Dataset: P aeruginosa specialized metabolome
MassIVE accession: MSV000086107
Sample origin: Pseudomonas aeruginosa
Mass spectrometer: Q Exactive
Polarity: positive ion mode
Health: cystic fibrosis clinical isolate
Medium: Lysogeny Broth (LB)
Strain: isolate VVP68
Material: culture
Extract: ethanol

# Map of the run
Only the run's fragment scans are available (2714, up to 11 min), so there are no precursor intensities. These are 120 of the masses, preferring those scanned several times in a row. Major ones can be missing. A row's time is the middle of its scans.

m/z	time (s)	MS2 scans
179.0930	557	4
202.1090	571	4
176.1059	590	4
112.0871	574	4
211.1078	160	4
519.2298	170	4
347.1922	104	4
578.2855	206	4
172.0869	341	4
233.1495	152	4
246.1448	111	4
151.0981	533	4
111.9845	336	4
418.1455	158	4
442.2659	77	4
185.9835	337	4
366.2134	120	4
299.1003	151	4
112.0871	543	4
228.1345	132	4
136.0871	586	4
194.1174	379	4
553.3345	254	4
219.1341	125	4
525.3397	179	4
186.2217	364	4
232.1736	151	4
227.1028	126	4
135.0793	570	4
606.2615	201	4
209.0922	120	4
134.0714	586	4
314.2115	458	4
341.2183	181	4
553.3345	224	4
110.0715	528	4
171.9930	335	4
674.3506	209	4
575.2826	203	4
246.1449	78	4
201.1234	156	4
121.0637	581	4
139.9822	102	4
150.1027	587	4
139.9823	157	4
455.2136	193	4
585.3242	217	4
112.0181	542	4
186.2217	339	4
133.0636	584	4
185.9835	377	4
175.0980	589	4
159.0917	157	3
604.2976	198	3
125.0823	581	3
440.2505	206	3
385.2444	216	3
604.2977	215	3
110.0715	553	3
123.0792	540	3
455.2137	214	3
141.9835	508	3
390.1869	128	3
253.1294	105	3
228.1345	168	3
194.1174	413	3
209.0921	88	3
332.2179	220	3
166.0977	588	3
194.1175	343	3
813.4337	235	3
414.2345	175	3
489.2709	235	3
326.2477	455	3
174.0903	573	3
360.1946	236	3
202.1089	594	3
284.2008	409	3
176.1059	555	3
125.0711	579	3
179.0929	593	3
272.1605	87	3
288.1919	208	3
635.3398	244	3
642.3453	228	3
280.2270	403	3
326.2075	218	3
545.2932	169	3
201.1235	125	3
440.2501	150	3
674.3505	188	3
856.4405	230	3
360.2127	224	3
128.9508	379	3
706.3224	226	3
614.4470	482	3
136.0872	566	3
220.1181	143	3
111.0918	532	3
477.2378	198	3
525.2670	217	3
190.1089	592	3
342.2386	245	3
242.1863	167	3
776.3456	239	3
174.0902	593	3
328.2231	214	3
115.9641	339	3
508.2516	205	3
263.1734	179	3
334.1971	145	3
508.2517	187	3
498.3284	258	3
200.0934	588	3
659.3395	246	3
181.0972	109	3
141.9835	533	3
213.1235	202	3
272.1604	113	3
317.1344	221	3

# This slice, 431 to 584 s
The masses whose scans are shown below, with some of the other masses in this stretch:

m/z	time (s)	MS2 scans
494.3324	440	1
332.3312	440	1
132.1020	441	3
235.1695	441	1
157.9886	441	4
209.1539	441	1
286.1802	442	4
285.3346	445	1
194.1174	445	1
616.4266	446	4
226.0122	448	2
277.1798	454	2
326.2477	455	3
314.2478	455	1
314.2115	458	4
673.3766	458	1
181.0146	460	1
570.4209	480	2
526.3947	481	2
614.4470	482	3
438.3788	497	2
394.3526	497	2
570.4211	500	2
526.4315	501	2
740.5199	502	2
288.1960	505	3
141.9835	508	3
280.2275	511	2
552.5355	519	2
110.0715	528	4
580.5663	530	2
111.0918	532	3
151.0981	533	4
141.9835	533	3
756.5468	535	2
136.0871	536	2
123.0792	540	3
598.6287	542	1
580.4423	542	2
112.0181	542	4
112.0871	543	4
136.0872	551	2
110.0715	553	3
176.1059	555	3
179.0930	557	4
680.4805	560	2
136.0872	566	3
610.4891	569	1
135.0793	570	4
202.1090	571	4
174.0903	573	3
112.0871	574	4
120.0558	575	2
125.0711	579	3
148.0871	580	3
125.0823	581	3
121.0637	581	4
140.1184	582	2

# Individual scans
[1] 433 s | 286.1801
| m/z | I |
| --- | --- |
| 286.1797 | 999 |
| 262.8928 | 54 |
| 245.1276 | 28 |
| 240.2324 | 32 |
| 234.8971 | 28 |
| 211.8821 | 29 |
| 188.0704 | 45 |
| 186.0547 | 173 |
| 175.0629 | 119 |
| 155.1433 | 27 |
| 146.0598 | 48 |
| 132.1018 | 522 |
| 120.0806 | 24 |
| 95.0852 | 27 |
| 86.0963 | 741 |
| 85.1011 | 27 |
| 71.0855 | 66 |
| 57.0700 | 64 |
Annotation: Ion formula probably C18H24NO2+.
Structure candidates for C18H23NO2 [M+H]+, most likely first:
CCCCCCCC=Cc1[nH]c2ccccc2c(=O)c1O (in silico) 9%
1-hydroxy-2-(non-1-en-1-yl)quinolin-4-one, CCCCCCCC=Cc1cc(=O)c2ccccc2n1O 5%
3-(3-cyclohexylpropyl)-4-hydroxy-1H-quinolin-2-one, O=c1[nH]c2ccccc2c(O)c1CCCC1CCCCC1 4%
none of these 82%

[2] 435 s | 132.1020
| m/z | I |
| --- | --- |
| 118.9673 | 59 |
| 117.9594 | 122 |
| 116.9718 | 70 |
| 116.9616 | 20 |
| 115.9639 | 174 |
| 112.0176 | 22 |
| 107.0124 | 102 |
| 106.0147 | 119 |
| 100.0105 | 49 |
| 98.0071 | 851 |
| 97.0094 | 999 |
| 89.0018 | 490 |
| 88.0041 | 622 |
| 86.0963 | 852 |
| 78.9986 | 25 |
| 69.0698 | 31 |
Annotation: Precursor loses CH2O2 to 86.0963. Composition C6H14NO2+; not identified further. Possibly formed in the source. Much of the strong signal is not assigned to this ion.

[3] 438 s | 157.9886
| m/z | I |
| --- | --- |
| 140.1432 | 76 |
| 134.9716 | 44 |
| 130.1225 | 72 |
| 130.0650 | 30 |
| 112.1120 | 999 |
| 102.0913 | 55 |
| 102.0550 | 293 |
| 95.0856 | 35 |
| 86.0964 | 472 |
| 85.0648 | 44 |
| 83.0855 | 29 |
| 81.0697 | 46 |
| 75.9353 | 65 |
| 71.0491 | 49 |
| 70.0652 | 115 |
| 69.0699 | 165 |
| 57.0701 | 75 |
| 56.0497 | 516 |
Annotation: Unknown.

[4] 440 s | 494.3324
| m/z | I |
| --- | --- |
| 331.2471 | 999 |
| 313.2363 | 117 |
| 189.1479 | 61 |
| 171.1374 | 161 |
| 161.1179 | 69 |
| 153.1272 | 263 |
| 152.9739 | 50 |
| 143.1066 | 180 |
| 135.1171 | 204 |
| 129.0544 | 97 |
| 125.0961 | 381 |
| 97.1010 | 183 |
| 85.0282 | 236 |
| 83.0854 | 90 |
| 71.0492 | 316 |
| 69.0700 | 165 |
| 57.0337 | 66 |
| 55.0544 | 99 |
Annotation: Tentatively CCCCCCCCCC(CC(=O)O)OC(=O)CC(CCC)OC1OC(C)C(O)C(O)C1O or a related isomer (C24H44O9, [M+NH4]+).

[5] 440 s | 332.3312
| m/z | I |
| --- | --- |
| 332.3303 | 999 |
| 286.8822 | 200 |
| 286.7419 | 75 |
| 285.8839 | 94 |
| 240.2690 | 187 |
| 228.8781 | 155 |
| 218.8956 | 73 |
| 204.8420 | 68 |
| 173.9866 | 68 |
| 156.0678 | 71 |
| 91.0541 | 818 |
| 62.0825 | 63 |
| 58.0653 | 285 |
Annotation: [M]+ of C23H42N; probably Benzyl-dimethyl-tetradecylammonium, CCCCCCCCCCCCCC[N+](C)(C)Cc1ccccc1 or a near isomer. This scan alone may not settle the call.

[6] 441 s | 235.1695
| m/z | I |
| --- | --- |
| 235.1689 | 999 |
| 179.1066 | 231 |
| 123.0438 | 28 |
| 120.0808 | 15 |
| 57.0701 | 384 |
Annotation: Precursor loses C4H8 to 179.1066. Likely 3,5-Ditert-butyl-4-hydroxybenzaldehyde, CC(C)(C)c1cc(C=O)cc(C(C)(C)C)c1O (C15H22O2, [M+H]+).
Structure candidates for C15H22O2 [M+H]+, most likely first:
3,5-Ditert-butyl-4-hydroxybenzaldehyde, CC(C)(C)c1cc(C=O)cc(C(C)(C)C)c1O 88%
3,5-Di-tert-butylsalicylaldehyde, CC(C)(C)c1cc(C=O)c(O)c(C(C)(C)C)c1 6%
none of these 6%

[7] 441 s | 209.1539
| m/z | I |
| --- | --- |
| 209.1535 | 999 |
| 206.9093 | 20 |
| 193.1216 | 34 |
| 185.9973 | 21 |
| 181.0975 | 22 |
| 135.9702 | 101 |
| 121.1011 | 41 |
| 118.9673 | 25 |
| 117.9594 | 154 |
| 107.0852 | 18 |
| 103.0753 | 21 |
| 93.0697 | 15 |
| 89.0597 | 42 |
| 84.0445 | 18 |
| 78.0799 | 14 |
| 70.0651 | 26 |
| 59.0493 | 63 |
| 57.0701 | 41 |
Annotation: Fragments with one fitting formula: 121.1011 C9H13+, 103.0753 C5H11O2+, 89.0597 C4H9O2+, 59.0493 C3H7O+, 57.0701 C4H9+.

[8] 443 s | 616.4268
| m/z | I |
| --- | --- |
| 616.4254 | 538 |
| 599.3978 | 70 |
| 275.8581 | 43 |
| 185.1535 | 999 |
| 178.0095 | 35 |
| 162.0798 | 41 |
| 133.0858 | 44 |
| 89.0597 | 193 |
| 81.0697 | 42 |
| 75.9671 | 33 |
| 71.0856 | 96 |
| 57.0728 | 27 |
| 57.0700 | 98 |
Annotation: [M+NH4]+ of C29H58O12; best candidate, uncertain: CCCCCCCCC(=O)OCCOCCOCCOCCOCCOCCOCCOCCOCCOCCO.
Structure candidates for C29H58O12 [M+NH4]+, most likely first:
CCCCCCCCC(=O)OCCOCCOCCOCCOCCOCCOCCOCCOCCOCCO 68%
none of these 32%

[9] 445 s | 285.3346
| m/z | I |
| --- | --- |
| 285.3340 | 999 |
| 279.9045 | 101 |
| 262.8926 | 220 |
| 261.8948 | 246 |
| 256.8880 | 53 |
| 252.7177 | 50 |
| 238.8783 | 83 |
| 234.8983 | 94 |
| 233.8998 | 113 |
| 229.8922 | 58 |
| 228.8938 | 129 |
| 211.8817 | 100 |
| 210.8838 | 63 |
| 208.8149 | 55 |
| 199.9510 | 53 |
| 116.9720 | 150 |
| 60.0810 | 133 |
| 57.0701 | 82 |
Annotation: Likely inorganic or metal-containing ion. This scan alone may not settle the call.

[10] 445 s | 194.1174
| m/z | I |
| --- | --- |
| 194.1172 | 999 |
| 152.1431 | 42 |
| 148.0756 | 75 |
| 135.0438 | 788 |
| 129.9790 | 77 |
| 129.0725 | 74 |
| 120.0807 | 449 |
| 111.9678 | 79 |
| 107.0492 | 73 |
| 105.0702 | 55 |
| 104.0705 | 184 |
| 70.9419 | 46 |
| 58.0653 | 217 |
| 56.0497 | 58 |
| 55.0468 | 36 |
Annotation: Precursor loses C3H9N to 135.0438. [M]+ of C11H16NO2; best candidate, uncertain: (4-carboxyphenyl)methyl-trimethylazanium, C[N+](C)(C)Cc1ccc(C(=O)O)cc1.
Structure candidates for C11H16NO2 [M]+, most likely first:
(4-carboxyphenyl)methyl-trimethylazanium, C[N+](C)(C)Cc1ccc(C(=O)O)cc1 52%
(3-carboxyphenyl)methyl-trimethylazanium, C[N+](C)(C)Cc1cccc(C(=O)O)c1 6%
none of these 42%

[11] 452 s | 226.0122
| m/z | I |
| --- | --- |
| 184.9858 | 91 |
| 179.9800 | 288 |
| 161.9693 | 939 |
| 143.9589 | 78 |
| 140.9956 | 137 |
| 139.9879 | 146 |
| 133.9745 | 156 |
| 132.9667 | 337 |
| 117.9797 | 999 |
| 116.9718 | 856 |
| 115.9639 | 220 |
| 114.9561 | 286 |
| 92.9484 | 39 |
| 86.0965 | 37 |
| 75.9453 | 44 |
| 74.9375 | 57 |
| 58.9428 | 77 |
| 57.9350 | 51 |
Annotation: Likely inorganic or metal-containing ion.

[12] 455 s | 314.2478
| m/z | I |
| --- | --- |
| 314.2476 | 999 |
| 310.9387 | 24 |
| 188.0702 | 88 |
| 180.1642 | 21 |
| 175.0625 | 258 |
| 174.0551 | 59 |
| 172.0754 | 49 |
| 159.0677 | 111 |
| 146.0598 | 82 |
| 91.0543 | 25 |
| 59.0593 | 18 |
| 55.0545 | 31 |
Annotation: Ion formula probably C21H32NO+. This scan alone may not settle the call.

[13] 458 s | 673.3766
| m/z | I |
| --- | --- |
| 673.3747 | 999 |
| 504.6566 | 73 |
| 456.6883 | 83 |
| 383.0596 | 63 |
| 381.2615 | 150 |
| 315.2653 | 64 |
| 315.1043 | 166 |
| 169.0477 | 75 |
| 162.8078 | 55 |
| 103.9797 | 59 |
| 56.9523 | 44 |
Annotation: Likely formula C32H58O13 ([M+Na]+, ion C32H58NaO13+). This scan alone may not settle the call.
Structure candidates for C32H58O13 [M+Na]+, most likely first:
Rha-Rha-C10-C10, CCCCCCCC(CC(=O)O)OC(=O)CC(CCCCCCC)OC1OC(C)C(O)C(O)C1OC1OC(C)C(O)C(O)C1O 19%
CCCCCCCC(CC(=O)O)OC(=O)CC(CCCCCCC)OC1OC(C)C(O)C(OC2OC(C)C(O)C(O)C2O)C1O 13%
CCCCCCCC(CC(=O)O)OC(=O)CC(CCCCCCC)OC1OC(C)C(O)C(O)C1(O)C1OC(C)C(O)C(O)C1O 3%
none of these 65%

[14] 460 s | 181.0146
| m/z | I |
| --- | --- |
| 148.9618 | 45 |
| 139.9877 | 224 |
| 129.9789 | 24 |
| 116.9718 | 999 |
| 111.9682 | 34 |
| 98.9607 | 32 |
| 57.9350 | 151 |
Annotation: Likely inorganic or metal-containing ion.

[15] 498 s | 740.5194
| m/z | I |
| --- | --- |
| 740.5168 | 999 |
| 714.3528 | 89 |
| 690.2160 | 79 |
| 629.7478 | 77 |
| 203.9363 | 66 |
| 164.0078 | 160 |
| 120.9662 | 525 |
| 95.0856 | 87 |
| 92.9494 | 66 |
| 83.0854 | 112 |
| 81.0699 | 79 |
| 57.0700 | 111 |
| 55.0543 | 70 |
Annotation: Composition C39H76NNaO8P+; not identified further.

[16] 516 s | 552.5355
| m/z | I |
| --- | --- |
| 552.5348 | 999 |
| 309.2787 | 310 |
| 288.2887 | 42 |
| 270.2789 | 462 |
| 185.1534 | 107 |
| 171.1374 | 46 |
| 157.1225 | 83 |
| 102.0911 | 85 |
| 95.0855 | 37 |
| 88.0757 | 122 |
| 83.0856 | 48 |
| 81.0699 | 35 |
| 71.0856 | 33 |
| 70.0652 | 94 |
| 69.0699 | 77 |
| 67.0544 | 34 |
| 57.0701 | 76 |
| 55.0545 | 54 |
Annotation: Fragments: 309.2787 C20H37O2+, 270.2789 C17H36NO+, 185.1534 C11H21O2+, 88.0757 C4H10NO+. Ion formula probably C35H70NO3+.

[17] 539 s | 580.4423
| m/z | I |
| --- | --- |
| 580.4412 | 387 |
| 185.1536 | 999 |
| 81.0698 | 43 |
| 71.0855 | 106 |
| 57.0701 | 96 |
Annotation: Likely CCCCCCCCC(=O)OCCOCCOCCOCCOCCOCCOC(=O)CCCCCCCC (C30H58O9, [M+NH4]+). Likely class: Glycerolipids.
Structure candidates for C30H58O9 [M+NH4]+, most likely first:
CCCCCCCCC(=O)OCCOCCOCCOCCOCCOCCOC(=O)CCCCCCCC 77%
none of these 23%

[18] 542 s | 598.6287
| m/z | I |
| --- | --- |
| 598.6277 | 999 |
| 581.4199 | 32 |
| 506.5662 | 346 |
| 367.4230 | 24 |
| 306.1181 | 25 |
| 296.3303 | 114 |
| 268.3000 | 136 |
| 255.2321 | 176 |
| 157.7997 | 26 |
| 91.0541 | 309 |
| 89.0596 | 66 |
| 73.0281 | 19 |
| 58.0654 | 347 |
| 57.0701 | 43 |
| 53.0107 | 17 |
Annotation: Likely formula C42H80N ([M]+, ion C42H80N+).
Structure candidates for C42H80N [M]+, most likely first:
CCCCCCCCCCCCCCCCCC[N+](C)(CCCCCCCCCCCCCCCC)Cc1ccccc1 (in silico) 19%
benzyl-di(heptadecyl)-methylazanium, CCCCCCCCCCCCCCCCC[N+](C)(CCCCCCCCCCCCCCCCC)Cc1ccccc1 7%
none of these 74%

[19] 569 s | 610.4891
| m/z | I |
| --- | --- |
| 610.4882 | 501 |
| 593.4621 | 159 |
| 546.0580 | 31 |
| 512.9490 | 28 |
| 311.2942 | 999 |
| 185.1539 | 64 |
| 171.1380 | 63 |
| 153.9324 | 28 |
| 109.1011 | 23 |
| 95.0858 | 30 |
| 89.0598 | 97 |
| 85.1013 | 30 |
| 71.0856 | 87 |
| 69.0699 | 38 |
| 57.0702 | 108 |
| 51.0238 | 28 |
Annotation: Likely formula C32H64O9 ([M+NH4]+, ion C32H68NO9+).
Structure candidates for C32H64O9 [M+NH4]+, most likely first:
CCCCCCCCCCCCCCCCCC(=O)OCCOCCOCCOCCOCCOCCOCCO 44%
none of these 56%

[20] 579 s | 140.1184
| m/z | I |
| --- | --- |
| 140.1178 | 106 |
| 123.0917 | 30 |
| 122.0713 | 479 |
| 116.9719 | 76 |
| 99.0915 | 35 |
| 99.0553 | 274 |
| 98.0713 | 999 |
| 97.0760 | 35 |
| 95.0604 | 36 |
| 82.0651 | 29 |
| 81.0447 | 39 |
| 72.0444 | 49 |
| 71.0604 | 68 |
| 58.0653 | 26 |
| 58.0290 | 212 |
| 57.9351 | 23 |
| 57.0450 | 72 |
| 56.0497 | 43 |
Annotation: Composition C7H14N3+; not identified further.

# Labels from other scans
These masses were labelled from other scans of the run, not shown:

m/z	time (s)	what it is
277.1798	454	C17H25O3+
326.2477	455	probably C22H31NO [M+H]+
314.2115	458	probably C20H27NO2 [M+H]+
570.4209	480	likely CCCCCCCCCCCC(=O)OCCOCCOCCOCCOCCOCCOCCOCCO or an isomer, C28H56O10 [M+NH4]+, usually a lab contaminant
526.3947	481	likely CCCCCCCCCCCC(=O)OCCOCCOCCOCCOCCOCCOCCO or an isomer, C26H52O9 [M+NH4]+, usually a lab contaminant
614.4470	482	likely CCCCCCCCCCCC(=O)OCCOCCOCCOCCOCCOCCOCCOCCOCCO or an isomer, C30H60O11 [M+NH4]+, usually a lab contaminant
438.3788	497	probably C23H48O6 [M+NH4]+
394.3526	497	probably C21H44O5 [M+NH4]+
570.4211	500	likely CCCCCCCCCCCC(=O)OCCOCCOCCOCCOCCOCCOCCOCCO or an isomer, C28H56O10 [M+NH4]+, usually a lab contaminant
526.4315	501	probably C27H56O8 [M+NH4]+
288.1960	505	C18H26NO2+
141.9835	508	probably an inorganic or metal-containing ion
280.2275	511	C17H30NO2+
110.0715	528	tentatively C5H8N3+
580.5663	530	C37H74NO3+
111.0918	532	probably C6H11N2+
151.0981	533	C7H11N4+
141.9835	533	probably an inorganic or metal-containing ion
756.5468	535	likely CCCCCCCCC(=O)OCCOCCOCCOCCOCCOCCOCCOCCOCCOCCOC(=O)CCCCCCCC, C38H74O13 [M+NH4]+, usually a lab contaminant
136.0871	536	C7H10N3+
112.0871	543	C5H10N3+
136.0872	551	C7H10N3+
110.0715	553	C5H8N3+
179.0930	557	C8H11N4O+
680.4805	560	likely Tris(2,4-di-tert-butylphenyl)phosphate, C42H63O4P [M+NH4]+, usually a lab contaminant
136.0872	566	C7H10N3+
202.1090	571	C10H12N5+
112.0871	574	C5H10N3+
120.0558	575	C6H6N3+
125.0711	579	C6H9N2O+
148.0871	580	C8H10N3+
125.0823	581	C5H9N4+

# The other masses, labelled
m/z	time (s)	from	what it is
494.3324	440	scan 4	tentatively CCCCCCCCCC(CC(=O)O)OC(=O)CC(CCC)OC1OC(C)C(O)C(O)C1O or an isomer, C24H44O9 [M+NH4]+
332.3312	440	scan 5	likely Benzyl-dimethyl-tetradecylammonium or an isomer, C23H42N [M]+, usually a lab contaminant
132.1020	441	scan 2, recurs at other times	probably C6H14NO2+ (the spectrum may be mixed) (perhaps background, or a peak's tail)
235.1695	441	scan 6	likely 3,5-Ditert-butyl-4-hydroxybenzaldehyde, C15H22O2 [M+H]+, usually a lab contaminant
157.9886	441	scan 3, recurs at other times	unknown (perhaps background, or a peak's tail)
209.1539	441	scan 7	unknown
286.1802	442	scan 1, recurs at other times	tentatively C18H24NO2+ (perhaps background, or a peak's tail)
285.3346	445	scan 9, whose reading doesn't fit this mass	unknown
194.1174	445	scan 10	tentatively (4-carboxyphenyl)methyl-trimethylazanium, C11H16NO2 [M]+, usually a lab contaminant
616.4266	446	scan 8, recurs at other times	tentatively CCCCCCCCC(=O)OCCOCCOCCOCCOCCOCCOCCOCCOCCOCCO, C29H58O12 [M+NH4]+, usually a lab contaminant (perhaps background, or a peak's tail)
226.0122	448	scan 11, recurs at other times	probably an inorganic or metal-containing ion (perhaps background, or a peak's tail)
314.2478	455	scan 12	tentatively C21H32NO+
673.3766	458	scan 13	probably C32H58O13 [M+Na]+
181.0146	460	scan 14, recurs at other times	probably an inorganic or metal-containing ion (perhaps background, or a peak's tail)
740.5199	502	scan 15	probably C39H76NNaO8P+
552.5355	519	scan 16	tentatively C35H70NO3+
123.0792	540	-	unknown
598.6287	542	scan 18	probably C42H80N [M]+
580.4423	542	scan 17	likely CCCCCCCCC(=O)OCCOCCOCCOCCOCCOCCOC(=O)CCCCCCCC, C30H58O9 [M+NH4]+, usually a lab contaminant
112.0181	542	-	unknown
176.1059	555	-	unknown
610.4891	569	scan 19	probably C32H64O9 [M+NH4]+
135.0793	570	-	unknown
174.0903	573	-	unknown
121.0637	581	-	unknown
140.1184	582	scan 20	C7H14N3+